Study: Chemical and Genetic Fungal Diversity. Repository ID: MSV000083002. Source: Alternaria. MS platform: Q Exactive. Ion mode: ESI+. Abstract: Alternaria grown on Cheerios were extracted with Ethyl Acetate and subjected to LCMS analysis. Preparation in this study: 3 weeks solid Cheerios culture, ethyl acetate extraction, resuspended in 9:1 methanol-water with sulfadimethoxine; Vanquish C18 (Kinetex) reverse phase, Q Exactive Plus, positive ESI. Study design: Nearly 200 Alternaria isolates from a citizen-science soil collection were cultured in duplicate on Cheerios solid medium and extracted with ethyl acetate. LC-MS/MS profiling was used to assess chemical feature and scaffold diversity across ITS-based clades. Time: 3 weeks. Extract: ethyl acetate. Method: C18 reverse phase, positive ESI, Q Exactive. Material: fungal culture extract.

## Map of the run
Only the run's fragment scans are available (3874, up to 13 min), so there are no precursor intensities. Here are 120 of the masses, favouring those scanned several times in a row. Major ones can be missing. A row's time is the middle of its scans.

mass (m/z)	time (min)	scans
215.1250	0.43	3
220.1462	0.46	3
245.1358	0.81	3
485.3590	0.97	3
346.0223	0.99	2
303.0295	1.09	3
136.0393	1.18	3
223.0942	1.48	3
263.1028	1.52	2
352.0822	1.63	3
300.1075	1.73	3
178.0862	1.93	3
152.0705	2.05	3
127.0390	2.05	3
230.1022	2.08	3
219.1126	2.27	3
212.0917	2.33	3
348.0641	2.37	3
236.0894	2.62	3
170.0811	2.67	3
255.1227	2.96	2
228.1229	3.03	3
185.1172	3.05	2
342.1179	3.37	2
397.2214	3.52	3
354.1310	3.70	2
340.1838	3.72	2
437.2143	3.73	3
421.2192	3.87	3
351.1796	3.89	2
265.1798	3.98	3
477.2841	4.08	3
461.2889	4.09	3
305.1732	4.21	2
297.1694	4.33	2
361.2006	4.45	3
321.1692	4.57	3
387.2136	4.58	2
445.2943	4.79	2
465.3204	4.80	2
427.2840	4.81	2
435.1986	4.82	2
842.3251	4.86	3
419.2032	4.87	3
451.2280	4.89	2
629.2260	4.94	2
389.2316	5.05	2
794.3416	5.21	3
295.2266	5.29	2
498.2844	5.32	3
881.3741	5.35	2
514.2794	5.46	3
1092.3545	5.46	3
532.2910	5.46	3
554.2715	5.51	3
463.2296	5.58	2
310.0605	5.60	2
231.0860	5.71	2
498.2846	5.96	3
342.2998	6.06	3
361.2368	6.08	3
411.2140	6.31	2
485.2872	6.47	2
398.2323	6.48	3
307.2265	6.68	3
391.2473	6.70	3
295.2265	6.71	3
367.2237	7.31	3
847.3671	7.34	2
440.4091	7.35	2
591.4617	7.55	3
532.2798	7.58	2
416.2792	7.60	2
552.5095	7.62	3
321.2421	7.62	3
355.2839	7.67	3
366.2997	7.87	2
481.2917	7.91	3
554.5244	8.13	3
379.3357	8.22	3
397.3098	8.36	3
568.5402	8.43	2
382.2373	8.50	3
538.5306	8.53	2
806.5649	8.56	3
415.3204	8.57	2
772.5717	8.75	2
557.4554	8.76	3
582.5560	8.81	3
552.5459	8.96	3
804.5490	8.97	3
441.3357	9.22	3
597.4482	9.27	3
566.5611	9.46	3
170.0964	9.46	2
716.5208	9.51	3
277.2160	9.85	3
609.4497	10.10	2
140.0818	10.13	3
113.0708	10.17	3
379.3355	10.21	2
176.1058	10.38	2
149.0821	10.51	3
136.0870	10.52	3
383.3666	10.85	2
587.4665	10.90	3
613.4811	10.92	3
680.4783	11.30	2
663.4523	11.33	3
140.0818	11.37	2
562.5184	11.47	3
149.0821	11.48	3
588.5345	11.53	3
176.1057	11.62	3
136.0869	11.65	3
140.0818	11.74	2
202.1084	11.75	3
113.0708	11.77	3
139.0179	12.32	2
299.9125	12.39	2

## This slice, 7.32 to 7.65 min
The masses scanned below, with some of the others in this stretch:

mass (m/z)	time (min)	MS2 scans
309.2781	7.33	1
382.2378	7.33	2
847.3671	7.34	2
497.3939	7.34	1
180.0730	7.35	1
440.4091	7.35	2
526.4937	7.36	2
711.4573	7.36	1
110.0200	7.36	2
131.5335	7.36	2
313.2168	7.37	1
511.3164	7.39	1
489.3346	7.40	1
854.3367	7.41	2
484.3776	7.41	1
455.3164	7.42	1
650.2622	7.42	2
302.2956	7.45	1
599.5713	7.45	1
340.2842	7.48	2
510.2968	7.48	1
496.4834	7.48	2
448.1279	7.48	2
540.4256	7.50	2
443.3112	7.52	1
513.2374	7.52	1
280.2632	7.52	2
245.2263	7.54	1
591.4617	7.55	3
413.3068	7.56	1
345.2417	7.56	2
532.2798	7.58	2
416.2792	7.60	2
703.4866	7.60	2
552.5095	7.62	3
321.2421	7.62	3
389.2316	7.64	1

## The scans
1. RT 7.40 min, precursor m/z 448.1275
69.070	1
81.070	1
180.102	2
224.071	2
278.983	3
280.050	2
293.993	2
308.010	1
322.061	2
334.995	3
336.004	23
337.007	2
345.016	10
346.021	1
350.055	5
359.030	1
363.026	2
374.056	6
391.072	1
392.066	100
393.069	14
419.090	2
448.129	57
Reads as metal adduct ion. Confidence 0.50.

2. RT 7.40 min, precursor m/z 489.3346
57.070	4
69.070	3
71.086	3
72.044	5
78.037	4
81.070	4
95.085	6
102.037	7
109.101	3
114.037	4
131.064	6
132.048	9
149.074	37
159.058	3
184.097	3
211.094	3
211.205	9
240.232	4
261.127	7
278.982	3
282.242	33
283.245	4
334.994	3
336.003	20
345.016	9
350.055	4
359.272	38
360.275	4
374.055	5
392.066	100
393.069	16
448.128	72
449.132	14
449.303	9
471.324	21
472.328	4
Ion C25H49N2O5S+, likely [M+H]+ of C25H48N2O5S; structure open. Much of the strong signal is not assigned to this ion.

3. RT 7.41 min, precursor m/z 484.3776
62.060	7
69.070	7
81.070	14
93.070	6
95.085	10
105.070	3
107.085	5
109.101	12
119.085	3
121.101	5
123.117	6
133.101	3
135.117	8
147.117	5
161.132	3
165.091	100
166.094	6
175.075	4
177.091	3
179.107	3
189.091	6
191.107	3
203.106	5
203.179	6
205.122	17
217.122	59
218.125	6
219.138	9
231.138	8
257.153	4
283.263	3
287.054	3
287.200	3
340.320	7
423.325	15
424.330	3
Ion formula probably C31H50NO3+. Confidence 0.67.
Annotated peaks:
423.325 C29H43O2+ loss of C2H7NO
340.320 C21H42NO2+
231.138 C15H19O2+
219.138 C14H19O2+
217.122 C14H17O2+
205.122 C13H17O2+
203.179 C15H23+
203.106 C13H15O2+
189.091 C12H13O2+
175.075 C11H11O2+
165.091 C10H13O2+
147.117 C11H15+
135.117 C10H15+
123.117 C9H15+
109.101 C8H13+
107.085 C8H11+
95.085 C7H11+
93.070 C7H9+
81.070 C6H9+
69.070 C5H9+
62.060 C2H8NO+

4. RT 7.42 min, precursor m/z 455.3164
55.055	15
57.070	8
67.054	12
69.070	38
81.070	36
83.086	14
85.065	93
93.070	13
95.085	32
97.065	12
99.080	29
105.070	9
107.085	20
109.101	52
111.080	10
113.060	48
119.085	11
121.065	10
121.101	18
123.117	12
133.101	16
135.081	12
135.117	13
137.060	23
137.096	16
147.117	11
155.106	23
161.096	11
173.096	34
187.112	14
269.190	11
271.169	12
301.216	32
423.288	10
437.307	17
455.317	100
Ion formula probably C29H43O4+. Confidence 0.79.
Annotated peaks:
455.317 C29H43O4+ precursor
423.288 C28H39O3+ loss of CH4O
301.216 C20H29O2+
271.169 C18H23O2+
269.190 C19H25O+
187.112 C13H15O+
173.096 C12H13O+
161.096 C11H13O+
155.106 C9H15O2+
147.117 C11H15+
137.096 C9H13O+
137.060 C8H9O2+
135.117 C10H15+
135.081 C9H11O+
123.117 C9H15+
121.065 C8H9O+
119.085 C9H11+
113.060 C6H9O2+
111.080 C7H11O+
109.101 C8H13+
107.085 C8H11+
105.070 C8H9+
99.080 C6H11O+
97.065 C6H9O+
95.085 C7H11+
93.070 C7H9+
85.065 C5H9O+
83.086 C6H11+
81.070 C6H9+
69.070 C5H9+
67.054 C5H7+
57.070 C4H9+
55.055 C4H7+

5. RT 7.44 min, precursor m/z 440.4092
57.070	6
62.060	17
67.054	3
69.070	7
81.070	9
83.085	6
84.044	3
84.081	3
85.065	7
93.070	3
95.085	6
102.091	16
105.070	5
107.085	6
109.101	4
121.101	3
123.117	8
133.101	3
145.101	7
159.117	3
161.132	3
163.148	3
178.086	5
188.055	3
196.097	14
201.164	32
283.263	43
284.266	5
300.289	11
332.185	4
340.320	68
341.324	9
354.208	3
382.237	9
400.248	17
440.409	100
Ion formula probably C27H54NO3+. Confidence 0.56.
Possible structures for C27H53NO3 [M+H]+ (probability):
14% CCCCCCCCCCCCCCCC(=O)OCCN1C(C)(C)CC(O)CC1(C)C (in silico)
86% none of these
Annotated peaks:
440.409 C27H54NO3+ precursor
340.320 C21H42NO2+
300.289 C18H38NO2+
283.263 C18H35O2+
201.164 C15H21+
163.148 C12H19+
159.117 C12H15+
145.101 C11H13+
123.117 C9H15+
109.101 C8H13+
107.085 C8H11+
105.070 C8H9+
102.091 C5H12NO+
95.085 C7H11+
85.065 C5H9O+
84.081 C5H10N+
84.044 C4H6NO+
83.085 C6H11+
81.070 C6H9+
69.070 C5H9+
67.054 C5H7+
62.060 C2H8NO+
57.070 C4H9+

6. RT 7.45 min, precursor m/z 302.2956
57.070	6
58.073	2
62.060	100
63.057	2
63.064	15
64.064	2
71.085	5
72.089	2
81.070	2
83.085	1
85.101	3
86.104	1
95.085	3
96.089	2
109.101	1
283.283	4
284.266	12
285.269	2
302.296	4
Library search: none. No formula scored well. Fragments with one fitting formula: 62.060 C2H8NO+, 57.070 C4H9+.

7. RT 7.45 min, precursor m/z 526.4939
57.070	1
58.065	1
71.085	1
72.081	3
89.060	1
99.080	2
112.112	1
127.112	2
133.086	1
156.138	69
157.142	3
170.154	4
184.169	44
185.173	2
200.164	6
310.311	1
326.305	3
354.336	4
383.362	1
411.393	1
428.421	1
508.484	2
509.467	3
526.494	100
Ion formula probably C31H64N3O3+. This scan alone may not settle the call. Confidence 0.69.
Annotated peaks:
526.494 C31H64N3O3+ precursor
509.467 C31H61N2O3+ loss of NH3
354.336 C22H44NO2+
326.305 C20H40NO2+
200.164 C11H22NO2+
184.169 C11H22NO+
170.154 C10H20NO+
156.138 C9H18NO+

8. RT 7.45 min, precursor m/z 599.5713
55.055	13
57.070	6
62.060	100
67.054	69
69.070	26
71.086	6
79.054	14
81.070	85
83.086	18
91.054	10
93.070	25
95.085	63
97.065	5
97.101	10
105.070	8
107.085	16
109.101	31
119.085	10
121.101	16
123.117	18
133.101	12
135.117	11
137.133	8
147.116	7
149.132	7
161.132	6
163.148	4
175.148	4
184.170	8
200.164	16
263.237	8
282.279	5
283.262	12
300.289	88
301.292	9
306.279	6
The ion is C36H75N2O4+. Confidence 1.00.
Annotated peaks:
306.279 C20H36NO+
300.289 C18H38NO2+
283.262 C18H35O2+
282.279 C18H36NO+
263.237 C18H31O+
200.164 C11H22NO2+
184.170 C11H22NO+
163.148 C12H19+
161.132 C12H17+
149.132 C11H17+
147.116 C11H15+
137.133 C10H17+
135.117 C10H15+
123.117 C9H15+
119.085 C9H11+
109.101 C8H13+
107.085 C8H11+
105.070 C8H9+
97.101 C7H13+
97.065 C6H9O+
95.085 C7H11+
93.070 C7H9+
91.054 C7H7+
83.086 C6H11+
81.070 C6H9+
79.054 C6H7+
71.086 C5H11+
69.070 C5H9+
67.054 C5H7+
62.060 C2H8NO+
57.070 C4H9+
55.055 C4H7+

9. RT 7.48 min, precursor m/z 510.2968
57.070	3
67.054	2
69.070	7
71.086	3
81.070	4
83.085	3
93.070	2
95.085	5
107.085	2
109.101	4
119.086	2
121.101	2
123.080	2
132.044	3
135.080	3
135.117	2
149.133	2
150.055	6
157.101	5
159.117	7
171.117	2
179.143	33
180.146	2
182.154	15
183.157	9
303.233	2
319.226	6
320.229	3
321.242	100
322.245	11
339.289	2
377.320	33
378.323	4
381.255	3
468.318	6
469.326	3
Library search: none. Ranked ion formulas (unconfirmed): C27H45NO6P+, score 0.30. Fragments with one fitting formula: 159.117 C12H15+, 157.101 C12H13+, 69.070 C5H9+.

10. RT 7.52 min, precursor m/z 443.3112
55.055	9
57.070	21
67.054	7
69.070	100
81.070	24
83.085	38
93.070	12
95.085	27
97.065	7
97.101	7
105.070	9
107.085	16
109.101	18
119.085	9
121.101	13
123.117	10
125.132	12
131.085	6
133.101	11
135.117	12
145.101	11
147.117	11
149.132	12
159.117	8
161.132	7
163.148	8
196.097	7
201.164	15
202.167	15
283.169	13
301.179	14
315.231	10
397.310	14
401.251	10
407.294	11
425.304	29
Precursor ion composition C23H43N2O6+; no structure assigned.
Annotated peaks:
315.231 C21H31O2+
201.164 C15H21+
196.097 C10H14NO3+
163.148 C12H19+
161.132 C12H17+
159.117 C12H15+
149.132 C11H17+
147.117 C11H15+
145.101 C11H13+
135.117 C10H15+
131.085 C10H11+
125.132 C9H17+
123.117 C9H15+
119.085 C9H11+
109.101 C8H13+
107.085 C8H11+
105.070 C8H9+
97.101 C7H13+
97.065 C6H9O+
95.085 C7H11+
93.070 C7H9+
83.085 C6H11+
81.070 C6H9+
69.070 C5H9+
67.054 C5H7+
57.070 C4H9+
55.055 C4H7+

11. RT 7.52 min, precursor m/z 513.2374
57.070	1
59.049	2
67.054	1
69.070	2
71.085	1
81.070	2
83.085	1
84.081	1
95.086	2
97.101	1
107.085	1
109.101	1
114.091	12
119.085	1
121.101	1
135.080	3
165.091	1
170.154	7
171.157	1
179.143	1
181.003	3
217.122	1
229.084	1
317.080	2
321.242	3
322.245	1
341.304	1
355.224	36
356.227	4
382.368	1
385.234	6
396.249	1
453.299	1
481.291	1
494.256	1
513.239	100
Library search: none. No formula scored well. Fragments with one fitting formula: 170.154 C10H20NO+, 135.080 C9H11O+, 114.091 C6H12NO+, 81.070 C6H9+.

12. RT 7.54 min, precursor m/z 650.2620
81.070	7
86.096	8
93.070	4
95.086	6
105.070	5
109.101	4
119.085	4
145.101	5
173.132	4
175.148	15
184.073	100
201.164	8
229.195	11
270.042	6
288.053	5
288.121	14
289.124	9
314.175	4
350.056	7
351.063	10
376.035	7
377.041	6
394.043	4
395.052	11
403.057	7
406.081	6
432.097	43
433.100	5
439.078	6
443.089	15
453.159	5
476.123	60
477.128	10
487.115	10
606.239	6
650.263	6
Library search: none. No formula scored well. Fragments with one fitting formula: 95.086 C7H11+, 86.096 C5H12N+, 81.070 C6H9+.

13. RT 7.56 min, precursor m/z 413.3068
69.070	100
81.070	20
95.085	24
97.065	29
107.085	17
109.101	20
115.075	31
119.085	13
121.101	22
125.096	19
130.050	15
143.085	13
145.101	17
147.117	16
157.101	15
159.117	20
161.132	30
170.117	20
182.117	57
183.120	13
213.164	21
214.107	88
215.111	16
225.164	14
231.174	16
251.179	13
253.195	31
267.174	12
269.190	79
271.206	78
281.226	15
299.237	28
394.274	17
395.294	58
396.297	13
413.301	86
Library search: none. No formula scored well. Fragments with one fitting formula: 170.117 C9H16NO2+, 161.132 C12H17+, 159.117 C12H15+, 157.101 C12H13+, 147.117 C11H15+, 145.101 C11H13+, 143.085 C11H11+, 130.050 C5H8NO3+, 125.096 C8H13O+, 119.085 C9H11+, 115.075 C6H11O2+, 109.101 C8H13+, 107.085 C8H11+, 97.065 C6H9O+, 95.085 C7H11+, 81.070 C6H9+, 69.070 C5H9+.

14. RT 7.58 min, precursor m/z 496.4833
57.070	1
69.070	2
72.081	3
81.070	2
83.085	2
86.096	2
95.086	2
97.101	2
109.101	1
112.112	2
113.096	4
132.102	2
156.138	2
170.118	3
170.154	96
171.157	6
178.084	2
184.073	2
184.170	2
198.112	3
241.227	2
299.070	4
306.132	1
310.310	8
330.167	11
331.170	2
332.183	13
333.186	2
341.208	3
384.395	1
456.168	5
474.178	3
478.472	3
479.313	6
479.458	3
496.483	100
Ion C30H62N3O2+, likely [M+H]+ of C30H61N3O2; structure open. Confidence 0.88.
Possible structures for C30H61N3O2 [M+H]+ (probability):
11% CCCCCCCCCCCCCCCC(=O)NCCCCNCCCNC(=O)CCCCCC (in silico)
89% none of these
Annotated peaks:
496.483 C30H62N3O2+ precursor
310.310 C20H40NO+
170.154 C10H20NO+
113.096 C7H13O+

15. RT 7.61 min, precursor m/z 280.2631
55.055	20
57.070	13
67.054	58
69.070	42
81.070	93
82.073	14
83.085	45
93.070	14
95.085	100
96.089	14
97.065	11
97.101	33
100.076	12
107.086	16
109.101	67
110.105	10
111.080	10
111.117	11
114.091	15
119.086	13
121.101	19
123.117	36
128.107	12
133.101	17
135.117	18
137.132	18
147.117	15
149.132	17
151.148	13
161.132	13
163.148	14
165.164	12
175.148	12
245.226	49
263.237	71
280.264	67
Tentatively the lipid FA 18:2 amide (C18H33NO, [M+H]+). Confidence 0.66.
Annotated peaks:
280.264 C18H34NO+ precursor
263.237 C18H31O+ loss of NH3
245.226 C18H29+ loss of H2O + NH3
165.164 C12H21+
163.148 C12H19+
151.148 C11H19+
149.132 C11H17+
147.117 C11H15+
137.132 C10H17+
135.117 C10H15+
128.107 C7H14NO+
123.117 C9H15+
119.086 C9H11+
114.091 C6H12NO+
111.117 C8H15+
111.080 C7H11O+
109.101 C8H13+
107.086 C8H11+
100.076 C5H10NO+
97.101 C7H13+
97.065 C6H9O+
95.085 C7H11+
93.070 C7H9+
83.085 C6H11+
81.070 C6H9+
69.070 C5H9+
67.054 C5H7+
57.070 C4H9+
55.055 C4H7+

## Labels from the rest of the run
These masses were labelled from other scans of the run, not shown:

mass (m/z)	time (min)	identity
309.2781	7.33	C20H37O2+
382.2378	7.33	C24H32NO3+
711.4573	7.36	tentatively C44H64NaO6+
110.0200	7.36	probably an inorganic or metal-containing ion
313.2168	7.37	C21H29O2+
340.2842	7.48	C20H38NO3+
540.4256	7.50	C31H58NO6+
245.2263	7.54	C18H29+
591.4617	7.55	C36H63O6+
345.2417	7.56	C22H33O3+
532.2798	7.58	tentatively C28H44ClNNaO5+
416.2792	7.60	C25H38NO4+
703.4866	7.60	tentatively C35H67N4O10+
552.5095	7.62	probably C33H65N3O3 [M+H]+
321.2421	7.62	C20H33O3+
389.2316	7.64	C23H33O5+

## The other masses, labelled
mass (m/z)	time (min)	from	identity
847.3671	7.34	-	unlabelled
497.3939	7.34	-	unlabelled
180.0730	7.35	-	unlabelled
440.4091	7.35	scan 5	tentatively C27H54NO3+
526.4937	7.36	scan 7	tentatively C31H64N3O3+
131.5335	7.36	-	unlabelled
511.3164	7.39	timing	probably [M+Na]+ of the molecule that gives 489.3346 (C25H48N2O5S)
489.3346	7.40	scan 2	probably C25H48N2O5S [M+H]+ (the spectrum may be mixed)
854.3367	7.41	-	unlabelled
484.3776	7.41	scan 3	tentatively C31H50NO3+
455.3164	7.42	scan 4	tentatively C29H43O4+
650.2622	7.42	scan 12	unlabelled
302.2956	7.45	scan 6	unlabelled
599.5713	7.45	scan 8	C36H75N2O4+
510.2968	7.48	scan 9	unlabelled
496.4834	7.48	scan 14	probably C30H61N3O2 [M+H]+
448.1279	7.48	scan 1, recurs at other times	probably a metal adduct ion (perhaps background, or a peak's tail)
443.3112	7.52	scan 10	C23H43N2O6+
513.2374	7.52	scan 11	unlabelled
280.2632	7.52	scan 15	tentatively FA 18:2 amide, C18H33NO [M+H]+
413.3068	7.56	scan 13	unlabelled

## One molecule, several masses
- At 7.40 min, 2 masses probably come from one molecule, C25H48N2O5S: 489.3346 [M+H]+ and 511.3164 [M+Na]+.